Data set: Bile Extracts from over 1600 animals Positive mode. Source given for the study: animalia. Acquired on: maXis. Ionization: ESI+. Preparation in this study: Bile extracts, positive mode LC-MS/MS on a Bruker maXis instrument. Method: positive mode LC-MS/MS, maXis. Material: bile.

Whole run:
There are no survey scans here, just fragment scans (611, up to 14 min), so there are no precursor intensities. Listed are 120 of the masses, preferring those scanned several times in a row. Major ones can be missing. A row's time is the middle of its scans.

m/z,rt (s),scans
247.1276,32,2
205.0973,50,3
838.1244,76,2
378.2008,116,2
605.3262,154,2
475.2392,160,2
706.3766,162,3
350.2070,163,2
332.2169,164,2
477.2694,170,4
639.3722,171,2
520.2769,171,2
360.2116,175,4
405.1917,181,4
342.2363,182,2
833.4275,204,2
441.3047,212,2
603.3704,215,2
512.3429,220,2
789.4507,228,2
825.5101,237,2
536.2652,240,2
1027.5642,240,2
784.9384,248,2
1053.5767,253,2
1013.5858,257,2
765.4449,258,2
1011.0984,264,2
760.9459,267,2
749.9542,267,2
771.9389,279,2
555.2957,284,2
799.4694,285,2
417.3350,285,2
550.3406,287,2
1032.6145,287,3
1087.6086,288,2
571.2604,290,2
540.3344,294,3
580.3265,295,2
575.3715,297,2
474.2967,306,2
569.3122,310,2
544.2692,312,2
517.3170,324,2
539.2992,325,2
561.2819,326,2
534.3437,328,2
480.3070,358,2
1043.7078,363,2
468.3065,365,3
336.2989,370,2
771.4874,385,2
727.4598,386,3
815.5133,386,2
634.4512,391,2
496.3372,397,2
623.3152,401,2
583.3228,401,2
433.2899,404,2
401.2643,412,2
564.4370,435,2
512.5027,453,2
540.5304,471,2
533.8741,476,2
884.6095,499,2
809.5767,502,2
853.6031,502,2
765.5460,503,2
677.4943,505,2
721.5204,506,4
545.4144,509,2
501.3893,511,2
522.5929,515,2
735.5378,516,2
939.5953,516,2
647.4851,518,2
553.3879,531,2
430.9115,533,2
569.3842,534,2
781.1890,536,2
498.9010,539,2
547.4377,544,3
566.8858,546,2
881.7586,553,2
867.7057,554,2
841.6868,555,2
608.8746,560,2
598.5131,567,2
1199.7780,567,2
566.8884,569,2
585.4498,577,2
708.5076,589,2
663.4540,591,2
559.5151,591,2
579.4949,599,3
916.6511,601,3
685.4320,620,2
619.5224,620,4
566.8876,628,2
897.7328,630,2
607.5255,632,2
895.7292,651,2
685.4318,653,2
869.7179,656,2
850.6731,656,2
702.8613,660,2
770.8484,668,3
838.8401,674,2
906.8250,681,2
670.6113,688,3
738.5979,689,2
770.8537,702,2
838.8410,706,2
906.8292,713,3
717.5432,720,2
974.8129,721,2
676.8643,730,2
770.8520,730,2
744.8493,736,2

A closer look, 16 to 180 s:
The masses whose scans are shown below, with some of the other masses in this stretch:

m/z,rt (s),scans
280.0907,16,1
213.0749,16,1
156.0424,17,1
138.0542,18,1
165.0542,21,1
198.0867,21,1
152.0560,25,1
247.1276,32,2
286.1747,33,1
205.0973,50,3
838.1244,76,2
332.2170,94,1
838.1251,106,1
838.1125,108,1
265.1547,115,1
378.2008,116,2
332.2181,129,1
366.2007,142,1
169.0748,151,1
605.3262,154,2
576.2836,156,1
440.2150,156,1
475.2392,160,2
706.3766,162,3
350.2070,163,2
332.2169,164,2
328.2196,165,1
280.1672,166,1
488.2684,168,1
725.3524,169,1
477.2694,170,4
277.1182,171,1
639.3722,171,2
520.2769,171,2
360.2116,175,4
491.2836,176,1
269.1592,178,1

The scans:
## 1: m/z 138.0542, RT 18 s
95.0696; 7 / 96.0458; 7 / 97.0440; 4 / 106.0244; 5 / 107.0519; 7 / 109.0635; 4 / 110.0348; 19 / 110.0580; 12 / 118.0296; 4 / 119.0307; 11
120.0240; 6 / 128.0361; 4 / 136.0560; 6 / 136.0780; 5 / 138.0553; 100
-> Tentative composition C7H8NO2+.

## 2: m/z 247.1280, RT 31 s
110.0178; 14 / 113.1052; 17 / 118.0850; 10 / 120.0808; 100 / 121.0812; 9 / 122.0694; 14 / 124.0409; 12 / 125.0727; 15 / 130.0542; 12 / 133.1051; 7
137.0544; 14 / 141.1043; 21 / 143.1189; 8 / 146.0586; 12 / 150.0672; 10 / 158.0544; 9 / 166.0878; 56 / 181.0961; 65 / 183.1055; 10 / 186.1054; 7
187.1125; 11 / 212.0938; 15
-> [M+H]+ of C10H18N2O5; a weak lead is aspartylleucine, CC(C)CC(NC(=O)C(N)CC(=O)O)C(=O)O or something close to it. Likely class: Carboxylic acids and derivatives. This scan alone may not settle the call.
Annotated peaks:
  181.0961 C9H13N2O2+
  146.0586 C9H8NO+
  143.1189 C7H15N2O+ (loss of C3H4O4)
  137.0544 C3H9N2O4+ (loss of C7H10O)
  120.0808 C8H10N+
  118.0850 C5H12NO2+ (loss of C5H7NO3)

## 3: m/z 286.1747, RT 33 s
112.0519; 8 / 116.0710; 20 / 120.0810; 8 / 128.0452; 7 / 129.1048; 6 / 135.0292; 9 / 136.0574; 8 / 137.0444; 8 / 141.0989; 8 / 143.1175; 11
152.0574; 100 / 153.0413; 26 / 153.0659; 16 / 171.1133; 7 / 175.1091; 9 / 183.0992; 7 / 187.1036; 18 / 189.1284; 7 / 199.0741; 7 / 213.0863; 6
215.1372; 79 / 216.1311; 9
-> Low-mass fragments fit 120.0810 C8H10N+, 116.0710 C5H10NO2+.

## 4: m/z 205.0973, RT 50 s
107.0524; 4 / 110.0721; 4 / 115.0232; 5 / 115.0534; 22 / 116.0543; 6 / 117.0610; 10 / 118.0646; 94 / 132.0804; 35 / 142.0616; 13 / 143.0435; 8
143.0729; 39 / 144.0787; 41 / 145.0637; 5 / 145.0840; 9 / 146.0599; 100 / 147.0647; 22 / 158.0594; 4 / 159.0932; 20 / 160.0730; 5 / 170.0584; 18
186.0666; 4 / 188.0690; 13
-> [M+H]+ of C11H12N2O2, probably Tryptophan, NC(Cc1c[nH]c2ccccc12)C(=O)O.
Annotated peaks:
  188.0690 C11H10NO2+ (loss of NH3)
  170.0584 C11H8NO+ (loss of H2O + NH3)
  146.0599 C9H8NO+ (loss of C2H5NO)
  145.0637 C10H9O+ (loss of CH4N2O)
  132.0804 C9H10N+ (loss of C2H3NO2)
  118.0646 C8H8N+ (loss of C3H5NO2)
  115.0534 C9H7+ (loss of C2H6N2O2)
Candidates for C11H12N2O2 [M+H]+, with the chance of each:
  0.70 Tryptophan, NC(Cc1c[nH]c2ccccc12)C(=O)O
  0.30 something else

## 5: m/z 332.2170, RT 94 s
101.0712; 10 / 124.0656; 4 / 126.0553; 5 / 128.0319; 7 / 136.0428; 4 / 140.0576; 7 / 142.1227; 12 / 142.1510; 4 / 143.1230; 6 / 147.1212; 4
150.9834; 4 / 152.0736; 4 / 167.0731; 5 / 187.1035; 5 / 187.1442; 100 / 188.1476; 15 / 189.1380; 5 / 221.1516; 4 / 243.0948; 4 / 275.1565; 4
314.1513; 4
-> Likely formula C15H29N3O5 ([M+H]+, ion C15H30N3O5+).
Annotated peaks:
  189.1380 C12H17N2+
  187.1442 C9H19N2O2+ (loss of C6H11NO3)
  142.1227 C8H16NO+ (loss of C7H14N2O4)
  126.0553 C6H8NO2+
  101.0712 C4H9N2O+
Candidates for C15H29N3O5 [M+H]+, with the chance of each:
  0.13 Thr-Ile-Val, CCC(C)C(NC(=O)C(N)C(C)O)C(=O)NC(C(=O)O)C(C)C
  0.09 Thr-Leu-Val, CC(C)CC(NC(=O)C(N)C(C)O)C(=O)NC(C(=O)O)C(C)C
  0.78 something else

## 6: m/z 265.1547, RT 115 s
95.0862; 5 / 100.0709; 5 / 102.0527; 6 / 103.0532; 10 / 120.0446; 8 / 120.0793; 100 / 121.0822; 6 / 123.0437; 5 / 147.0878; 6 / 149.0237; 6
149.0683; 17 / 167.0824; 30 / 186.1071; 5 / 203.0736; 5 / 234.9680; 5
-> Likely formula C14H20N2O3 ([M+H]+, ion C14H21N2O3+).
Annotated peaks:
  167.0824 C8H11N2O2+ (loss of C6H10O)
  149.0237 C8H5O3+ (loss of C6H16N2)
  123.0437 C7H7O2+ (loss of C7H14N2O)
  120.0793 C8H10N+ (loss of C6H11NO3)
  120.0446 C7H6NO+ (loss of C7H15NO2)
  103.0532 C8H7+ (loss of C6H14N2O3)
  95.0862 C7H11+ (loss of C7H10N2O3)

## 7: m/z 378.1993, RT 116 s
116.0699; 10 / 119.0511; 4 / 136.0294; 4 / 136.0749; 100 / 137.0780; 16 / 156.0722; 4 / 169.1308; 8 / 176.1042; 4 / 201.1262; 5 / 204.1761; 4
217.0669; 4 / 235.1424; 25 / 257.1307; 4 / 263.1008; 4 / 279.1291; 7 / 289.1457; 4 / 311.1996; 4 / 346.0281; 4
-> [M+H]+ of C19H27N3O5; probably Tyr-Val-Pro, CC(C)C(NC(=O)C(N)Cc1ccc(O)cc1)C(=O)N1CCCC1C(=O)O or a near isomer. This scan alone may not settle the call.
Annotated peaks:
  235.1424 C13H19N2O2+ (loss of C6H9NO3)
  201.1262 C14H17O+ (loss of C5H11N3O4)
  136.0749 C8H10NO+
  116.0699 C5H10NO2+

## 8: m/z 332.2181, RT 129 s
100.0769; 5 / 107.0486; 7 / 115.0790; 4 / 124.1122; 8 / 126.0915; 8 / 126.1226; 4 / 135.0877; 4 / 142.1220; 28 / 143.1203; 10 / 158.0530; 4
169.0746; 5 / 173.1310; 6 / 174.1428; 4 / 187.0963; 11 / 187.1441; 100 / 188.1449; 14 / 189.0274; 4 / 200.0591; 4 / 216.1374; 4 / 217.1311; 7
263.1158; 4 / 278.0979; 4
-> Likely formula C15H29N3O5 ([M+H]+, ion C15H30N3O5+).
Annotated peaks:
  187.1441 C9H19N2O2+ (loss of C6H11NO3)
  187.0963 C9H15O4+ (loss of C6H15N3O)
  173.1310 C13H17+
  169.0746 C11H9N2+
  142.1220 C8H16NO+ (loss of C7H14N2O4)
  126.0915 C7H12NO+
  124.1122 C8H14N+
  107.0486 C7H7O+
  100.0769 C5H10NO+
Candidates for C15H29N3O5 [M+H]+, with the chance of each:
  0.13 Thr-Ile-Val, CCC(C)C(NC(=O)C(N)C(C)O)C(=O)NC(C(=O)O)C(C)C
  0.09 Thr-Leu-Val, CC(C)CC(NC(=O)C(N)C(C)O)C(=O)NC(C(=O)O)C(C)C
  0.78 something else

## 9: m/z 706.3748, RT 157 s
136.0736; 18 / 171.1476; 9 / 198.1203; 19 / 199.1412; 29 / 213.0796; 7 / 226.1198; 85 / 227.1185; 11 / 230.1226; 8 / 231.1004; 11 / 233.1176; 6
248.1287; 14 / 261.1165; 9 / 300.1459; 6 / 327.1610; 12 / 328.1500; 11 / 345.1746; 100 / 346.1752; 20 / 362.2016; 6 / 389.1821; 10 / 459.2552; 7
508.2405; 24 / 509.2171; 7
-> Formula C42H48FN5O4 ([M+H]+), rings plus double bonds: 21. No structure assigned.
Annotated peaks:
  509.2171 C30H29N4O4+ (loss of C12H20FN)
  508.2405 C32H31FN3O2+ (loss of C10H18N2O2)
  389.1821 C24H25N2O3+
  362.2016 C23H25FN3+
  328.1500 C23H19FN+
  230.1226 C8H16N5O3+

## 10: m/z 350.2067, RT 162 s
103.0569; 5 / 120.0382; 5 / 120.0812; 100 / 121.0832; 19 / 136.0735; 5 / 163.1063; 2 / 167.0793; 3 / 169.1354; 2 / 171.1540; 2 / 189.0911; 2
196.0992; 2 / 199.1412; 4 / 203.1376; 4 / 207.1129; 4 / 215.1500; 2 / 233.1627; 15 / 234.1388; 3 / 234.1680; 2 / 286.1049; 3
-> Tentative composition C18H28N3O4+.
Annotated peaks:
  233.1627 C14H21N2O+ (loss of C4H7NO3)
  203.1376 C9H19N2O3+ (loss of C9H9NO)
  120.0812 C8H10N+
Candidates for C18H27N3O4 [M+H]+, with the chance of each:
  0.16 Phe-Ala-Ile, CCC(C)C(NC(=O)C(C)NC(=O)C(N)Cc1ccccc1)C(=O)O
  0.11 Phe-Leu-Ala, CC(C)CC(NC(=O)C(N)Cc1ccccc1)C(=O)NC(C)C(=O)O
  0.05 Phe-Ile-Ala, CCC(C)C(NC(=O)C(N)Cc1ccccc1)C(=O)NC(C)C(=O)O
  0.04 Leu-Phe-Ala, CC(C)CC(N)C(=O)NC(Cc1ccccc1)C(=O)NC(C)C(=O)O
  0.04 Phe-Ala-Leu, CC(C)CC(NC(=O)C(C)NC(=O)C(N)Cc1ccccc1)C(=O)O
  0.60 something else

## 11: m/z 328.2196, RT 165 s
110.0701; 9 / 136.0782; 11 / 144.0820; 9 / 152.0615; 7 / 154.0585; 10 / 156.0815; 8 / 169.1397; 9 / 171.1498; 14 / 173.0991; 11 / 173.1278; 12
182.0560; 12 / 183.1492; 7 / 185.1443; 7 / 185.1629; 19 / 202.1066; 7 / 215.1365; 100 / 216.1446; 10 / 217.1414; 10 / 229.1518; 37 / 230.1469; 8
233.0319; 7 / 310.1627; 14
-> Tentative composition C16H30N3O4+. This scan alone may not settle the call.
Annotated peaks:
  215.1365 C10H19N2O3+ (loss of C6H11NO)
  202.1066 C9H16NO4+ (loss of C7H14N2)
  185.1629 C10H21N2O+ (loss of C6H9NO3)
  183.1492 C10H19N2O+ (loss of C6H11NO3)
  173.1278 C8H17N2O2+ (loss of C8H13NO2)
  171.1498 C9H19N2O+ (loss of C7H11NO3)
  156.0815 C11H10N+
  110.0701 C5H8N3+
Candidates for C16H29N3O4 [M+H]+, with the chance of each:
  0.24 Ile-Pro-Val, CCC(C)C(N)C(=O)N1CCCC1C(=O)NC(C(=O)O)C(C)C
  0.03 Leu-Pro-Val, CC(C)CC(N)C(=O)N1CCCC1C(=O)NC(C(=O)O)C(C)C
  0.73 something else

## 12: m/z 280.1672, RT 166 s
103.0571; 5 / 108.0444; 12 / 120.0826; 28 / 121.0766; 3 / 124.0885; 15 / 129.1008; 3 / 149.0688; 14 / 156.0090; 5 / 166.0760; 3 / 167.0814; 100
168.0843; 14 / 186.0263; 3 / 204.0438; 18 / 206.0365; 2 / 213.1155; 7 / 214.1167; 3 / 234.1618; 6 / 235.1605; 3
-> Ranked ion formulas (unconfirmed): C14H22N3O3+ 0.09.

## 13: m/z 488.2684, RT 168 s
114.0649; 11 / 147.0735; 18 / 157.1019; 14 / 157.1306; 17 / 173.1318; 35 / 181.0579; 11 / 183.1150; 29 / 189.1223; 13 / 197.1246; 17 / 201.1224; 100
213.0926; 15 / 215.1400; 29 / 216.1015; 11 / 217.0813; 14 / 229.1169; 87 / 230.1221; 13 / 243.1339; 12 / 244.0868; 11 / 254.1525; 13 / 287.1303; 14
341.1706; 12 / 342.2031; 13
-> Low-mass fragments fit 157.1019 C12H13+, 114.0649 C4H8N3O+.

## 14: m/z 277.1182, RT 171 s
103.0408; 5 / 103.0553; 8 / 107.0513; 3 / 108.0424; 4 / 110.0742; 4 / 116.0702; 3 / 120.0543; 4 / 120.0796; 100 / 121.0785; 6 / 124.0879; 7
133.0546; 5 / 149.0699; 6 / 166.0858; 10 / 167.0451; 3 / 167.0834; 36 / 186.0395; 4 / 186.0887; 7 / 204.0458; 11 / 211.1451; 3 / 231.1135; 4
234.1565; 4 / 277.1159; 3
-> Tentative composition C14H17N2O4+.
Annotated peaks:
  277.1159 precursor
  231.1135 C13H15N2O2+ (loss of CH2O2)
  166.0858 C9H12NO2+ (loss of C5H5NO2)
  149.0699 C8H9N2O+ (loss of C6H8O3)
  120.0796 C8H10N+ (loss of C6H7NO4)
  103.0553 C8H7+ (loss of C6H10N2O4)
Candidates for C14H18N2O5 [M+H-H2O]+, with the chance of each:
  0.12 Glutamylphenylalanine, NC(CCC(=O)NC(Cc1ccccc1)C(=O)O)C(=O)O
  0.88 something else

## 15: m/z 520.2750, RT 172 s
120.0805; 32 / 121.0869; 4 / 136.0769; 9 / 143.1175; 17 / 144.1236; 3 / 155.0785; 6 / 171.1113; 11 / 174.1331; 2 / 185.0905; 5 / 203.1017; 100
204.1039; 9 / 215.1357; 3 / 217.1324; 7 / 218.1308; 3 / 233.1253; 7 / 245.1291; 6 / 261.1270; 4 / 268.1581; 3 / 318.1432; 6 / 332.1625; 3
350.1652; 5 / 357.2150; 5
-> Likely formula C25H37N5O7 ([M+H]+, ion C25H38N5O7+).
Annotated peaks:
  350.1652 C12H24N5O7+ (loss of C13H14)
  318.1432 C16H20N3O4+
  245.1291 C14H17N2O2+
  217.1324 C13H17N2O+
  203.1017 C8H15N2O4+
  185.0905 C8H13N2O3+
  143.1175 C7H15N2O+
  136.0769 C8H10NO+
  120.0805 C8H10N+

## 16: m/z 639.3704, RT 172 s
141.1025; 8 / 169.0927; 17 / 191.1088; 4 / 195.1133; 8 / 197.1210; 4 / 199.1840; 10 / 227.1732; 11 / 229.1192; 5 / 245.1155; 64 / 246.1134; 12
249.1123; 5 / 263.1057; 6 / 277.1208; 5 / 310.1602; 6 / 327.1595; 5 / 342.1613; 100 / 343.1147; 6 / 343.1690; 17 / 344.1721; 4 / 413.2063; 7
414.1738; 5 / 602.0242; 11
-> Likely formula C30H50N6O9 ([M+H]+, ion C30H51N6O9+).
Annotated peaks:
  414.1738 C19H28NO9+
  246.1134 C14H16NO3+
  195.1133 C10H15N2O2+
  141.1025 C7H13N2O+

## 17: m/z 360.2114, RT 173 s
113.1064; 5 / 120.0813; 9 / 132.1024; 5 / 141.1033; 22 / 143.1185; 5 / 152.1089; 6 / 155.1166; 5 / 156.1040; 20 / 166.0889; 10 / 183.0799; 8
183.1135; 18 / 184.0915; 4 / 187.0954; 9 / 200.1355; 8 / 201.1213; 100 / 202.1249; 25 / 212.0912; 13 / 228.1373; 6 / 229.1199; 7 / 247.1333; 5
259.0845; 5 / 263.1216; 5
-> Tentative composition C16H30N3O6+.
Annotated peaks:
  263.1216 C10H19N2O6+ (loss of C6H11N)
  247.1333 C15H19O3+
  228.1373 C15H18NO+
  212.0912 C10H14NO4+ (loss of C6H16N2O2)
  201.1213 C9H17N2O3+ (loss of C7H13NO3)
  187.0954 C9H15O4+ (loss of C7H15N3O2)
  184.0915 C4H14N3O5+ (loss of C12H16O)
  183.1135 C9H15N2O2+ (loss of C7H15NO4)
  183.0799 C13H11O+
  155.1166 C8H15N2O+
  143.1185 C7H15N2O+
  141.1033 C7H13N2O+
  132.1024 C6H14NO2+
  120.0813 C8H10N+
  113.1064 C6H13N2+

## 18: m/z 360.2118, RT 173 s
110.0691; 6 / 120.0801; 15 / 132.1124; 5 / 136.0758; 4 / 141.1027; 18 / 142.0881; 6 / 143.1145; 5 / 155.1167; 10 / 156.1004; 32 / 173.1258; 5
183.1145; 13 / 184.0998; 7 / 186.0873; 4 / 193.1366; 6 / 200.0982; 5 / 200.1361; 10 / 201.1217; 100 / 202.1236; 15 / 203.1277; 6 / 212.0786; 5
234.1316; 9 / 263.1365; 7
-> Tentative composition C16H30N3O6+.
Annotated peaks:
  263.1365 C14H19N2O3+
  234.1316 C10H20NO5+ (loss of C6H10N2O)
  201.1217 C9H17N2O3+ (loss of C7H13NO3)
  186.0873 C7H12N3O3+ (loss of C9H18O3)
  156.1004 C8H14NO2+
  155.1167 C8H15N2O+
  141.1027 C7H13N2O+
  136.0758 C8H10NO+
  132.1124 C5H14N3O+
  120.0801 C8H10N+

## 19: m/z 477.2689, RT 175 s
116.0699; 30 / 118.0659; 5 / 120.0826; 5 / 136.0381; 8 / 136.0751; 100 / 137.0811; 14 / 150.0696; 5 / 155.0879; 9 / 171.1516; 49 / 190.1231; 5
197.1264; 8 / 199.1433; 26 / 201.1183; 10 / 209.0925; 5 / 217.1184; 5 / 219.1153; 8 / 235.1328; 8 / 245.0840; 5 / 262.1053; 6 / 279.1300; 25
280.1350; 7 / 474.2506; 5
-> Likely formula C24H36N4O6 ([M+H]+, ion C24H37N4O6+). This scan alone may not settle the call.
Annotated peaks:
  279.1300 C9H19N4O6+ (loss of C15H18)
  235.1328 C14H19O3+
  219.1153 C17H15+
  217.1184 C9H17N2O4+
  209.0925 C10H13N2O3+
  199.1433 C10H19N2O2+
  197.1264 C10H17N2O2+
  190.1231 C12H16NO+
  136.0751 C8H10NO+
  136.0381 C7H6NO2+
  118.0659 C8H8N+
  116.0699 C5H10NO2+

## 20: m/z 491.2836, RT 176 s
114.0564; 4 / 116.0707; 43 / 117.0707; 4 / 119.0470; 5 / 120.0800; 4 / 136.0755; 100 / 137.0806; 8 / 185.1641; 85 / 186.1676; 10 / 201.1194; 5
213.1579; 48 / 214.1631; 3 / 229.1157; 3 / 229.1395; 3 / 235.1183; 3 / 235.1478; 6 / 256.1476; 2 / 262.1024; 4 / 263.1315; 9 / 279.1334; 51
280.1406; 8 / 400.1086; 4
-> Likely formula C25H38N4O6 ([M+H]+, ion C25H39N4O6+). This scan alone may not settle the call.
Annotated peaks:
  279.1334 C14H19N2O4+
  262.1024 C9H16N3O6+
  235.1478 C18H19+
  213.1579 C11H21N2O2+
  185.1641 C10H21N2O+
  136.0755 C8H10NO+
  116.0707 C5H10NO2+

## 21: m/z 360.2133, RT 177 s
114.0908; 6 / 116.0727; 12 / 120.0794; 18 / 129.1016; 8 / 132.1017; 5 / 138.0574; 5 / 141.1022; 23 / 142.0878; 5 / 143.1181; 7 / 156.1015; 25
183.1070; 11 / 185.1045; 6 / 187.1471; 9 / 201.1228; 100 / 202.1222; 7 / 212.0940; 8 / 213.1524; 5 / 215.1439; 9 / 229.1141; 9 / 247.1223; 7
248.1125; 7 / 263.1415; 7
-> Likely formula C16H29N3O6 ([M+H]+, ion C16H30N3O6+). This scan alone may not settle the call.
Annotated peaks:
  248.1125 C10H18NO6+ (loss of C6H12N2)
  215.1439 C15H19O+
  202.1222 C13H16NO+
  201.1228 C9H17N2O3+ (loss of C7H13NO3)
  187.1471 C14H19+
  156.1015 C8H14NO2+
  143.1181 C7H15N2O+
  141.1022 C7H13N2O+
  132.1017 C6H14NO2+
  129.1016 C6H13N2O+
  120.0794 C8H10N+
  114.0908 C6H12NO+
Candidates for C16H29N3O6 [M+H]+, with the chance of each:
  0.09 Asp-Ile-Ile, CCC(C)C(NC(=O)C(NC(=O)C(N)CC(=O)O)C(C)CC)C(=O)O
  0.06 Asp-Leu-Ile, CCC(C)C(NC(=O)C(CC(C)C)NC(=O)C(N)CC(=O)O)C(=O)O
  0.06 Asp-Leu-Leu, CC(C)CC(NC(=O)C(CC(C)C)NC(=O)C(N)CC(=O)O)C(=O)O
  0.06 Asp-Ile-Leu, CCC(C)C(NC(=O)C(N)CC(=O)O)C(=O)NC(CC(C)C)C(=O)O
  0.73 something else

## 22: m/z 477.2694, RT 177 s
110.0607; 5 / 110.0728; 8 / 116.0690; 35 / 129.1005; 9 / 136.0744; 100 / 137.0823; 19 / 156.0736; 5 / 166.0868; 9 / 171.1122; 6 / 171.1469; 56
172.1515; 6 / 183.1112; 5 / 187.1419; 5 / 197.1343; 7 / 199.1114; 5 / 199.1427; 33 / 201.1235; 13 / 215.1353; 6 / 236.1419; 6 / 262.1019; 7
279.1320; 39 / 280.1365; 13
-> Likely formula C24H36N4O6 ([M+H]+, ion C24H37N4O6+).
Annotated peaks:
  279.1320 C14H19N2O4+ (loss of C10H18N2O2)
  262.1019 C9H16N3O6+
  236.1419 C17H18N+
  201.1235 C9H17N2O3+
  199.1427 C10H19N2O2+
  199.1114 C14H15O+
  183.1112 C9H15N2O2+
  171.1122 C8H15N2O2+
  166.0868 C9H12NO2+
  137.0823 C6H9N4+
  136.0744 C8H10NO+
  129.1005 C6H13N2O+
  110.0607 C6H8NO+

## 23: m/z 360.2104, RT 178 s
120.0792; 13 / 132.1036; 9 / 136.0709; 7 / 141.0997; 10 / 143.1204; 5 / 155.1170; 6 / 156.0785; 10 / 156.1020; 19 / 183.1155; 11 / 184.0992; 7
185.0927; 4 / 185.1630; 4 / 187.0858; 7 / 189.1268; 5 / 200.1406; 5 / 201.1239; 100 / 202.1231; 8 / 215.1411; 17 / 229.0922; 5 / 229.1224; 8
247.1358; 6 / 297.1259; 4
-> Likely formula C16H29N3O6 ([M+H]+, ion C16H30N3O6+). This scan alone may not settle the call.
Annotated peaks:
  229.1224 C15H17O2+
  202.1231 C13H16NO+
  201.1239 C9H17N2O3+ (loss of C7H13NO3)
  189.1268 C13H17O+
  187.0858 C11H11N2O+
  185.1630 C10H21N2O+ (loss of C6H9NO5)
  185.0927 C8H13N2O3+ (loss of C8H17NO3)
  183.1155 C14H15+
  156.1020 C8H14NO2+
  155.1170 C8H15N2O+
  136.0709 C3H10N3O3+
  120.0792 C8H10N+
Candidates for C16H29N3O6 [M+H]+, with the chance of each:
  0.09 Asp-Ile-Ile, CCC(C)C(NC(=O)C(NC(=O)C(N)CC(=O)O)C(C)CC)C(=O)O
  0.06 Asp-Leu-Ile, CCC(C)C(NC(=O)C(CC(C)C)NC(=O)C(N)CC(=O)O)C(=O)O
  0.06 Asp-Leu-Leu, CC(C)CC(NC(=O)C(CC(C)C)NC(=O)C(N)CC(=O)O)C(=O)O
  0.06 Asp-Ile-Leu, CCC(C)C(NC(=O)C(N)CC(=O)O)C(=O)NC(CC(C)C)C(=O)O
  0.73 something else

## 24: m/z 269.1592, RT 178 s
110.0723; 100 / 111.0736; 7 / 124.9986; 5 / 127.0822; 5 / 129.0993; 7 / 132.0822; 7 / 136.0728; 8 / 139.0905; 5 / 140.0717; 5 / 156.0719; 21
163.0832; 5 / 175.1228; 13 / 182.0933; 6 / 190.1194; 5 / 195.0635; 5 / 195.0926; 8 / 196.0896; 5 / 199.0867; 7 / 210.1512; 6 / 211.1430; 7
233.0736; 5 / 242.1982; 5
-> Likely formula C12H20N4O3 ([M+H]+, ion C12H21N4O3+).
Annotated peaks:
  211.1430 C11H19N2O2+ (loss of CH2N2O)
  190.1194 C7H16N3O3+ (loss of C5H5N)
  175.1228 C11H15N2+ (loss of CH6N2O3)
  163.0832 C4H11N4O3+ (loss of C8H10)
  140.0717 C7H10NO2+ (loss of C5H11N3O)
  136.0728 C3H10N3O3+ (loss of C9H11N)
  124.9986 C4HN2O3+ (loss of C8H20N2)

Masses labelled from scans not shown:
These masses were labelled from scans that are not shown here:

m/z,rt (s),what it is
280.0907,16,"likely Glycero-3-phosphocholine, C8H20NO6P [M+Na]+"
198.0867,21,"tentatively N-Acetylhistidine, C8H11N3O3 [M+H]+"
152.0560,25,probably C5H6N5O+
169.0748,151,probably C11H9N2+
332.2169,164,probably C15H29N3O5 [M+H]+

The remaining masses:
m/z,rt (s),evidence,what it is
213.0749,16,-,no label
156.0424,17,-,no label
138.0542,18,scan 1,tentatively C7H8NO2+
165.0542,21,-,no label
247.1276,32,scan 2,"tentatively aspartylleucine or an isomer, C10H18N2O5 [M+H]+"
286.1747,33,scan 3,no label
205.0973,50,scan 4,"likely Tryptophan, C11H12N2O2 [M+H]+"
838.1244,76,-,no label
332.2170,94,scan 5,probably C15H29N3O5 [M+H]+
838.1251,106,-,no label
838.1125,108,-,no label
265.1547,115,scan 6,probably C14H20N2O3 [M+H]+
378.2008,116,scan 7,"likely Tyr-Val-Pro or an isomer, C19H27N3O5 [M+H]+"
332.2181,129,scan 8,probably C15H29N3O5 [M+H]+
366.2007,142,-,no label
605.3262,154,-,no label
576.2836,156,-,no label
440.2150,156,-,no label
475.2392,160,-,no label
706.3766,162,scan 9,probably C42H48FN5O4 [M+H]+
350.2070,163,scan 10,tentatively C18H28N3O4+
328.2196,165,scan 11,tentatively C16H30N3O4+
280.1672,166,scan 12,no label
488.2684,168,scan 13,no label
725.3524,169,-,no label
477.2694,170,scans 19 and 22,probably C24H36N4O6 [M+H]+
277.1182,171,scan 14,tentatively C14H17N2O4+
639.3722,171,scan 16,probably C30H50N6O9 [M+H]+
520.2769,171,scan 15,probably C25H37N5O7 [M+H]+
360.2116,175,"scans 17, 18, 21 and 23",probably C16H29N3O6 [M+H]+
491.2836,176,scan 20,probably C25H38N4O6 [M+H]+
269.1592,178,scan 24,probably C12H20N4O3 [M+H]+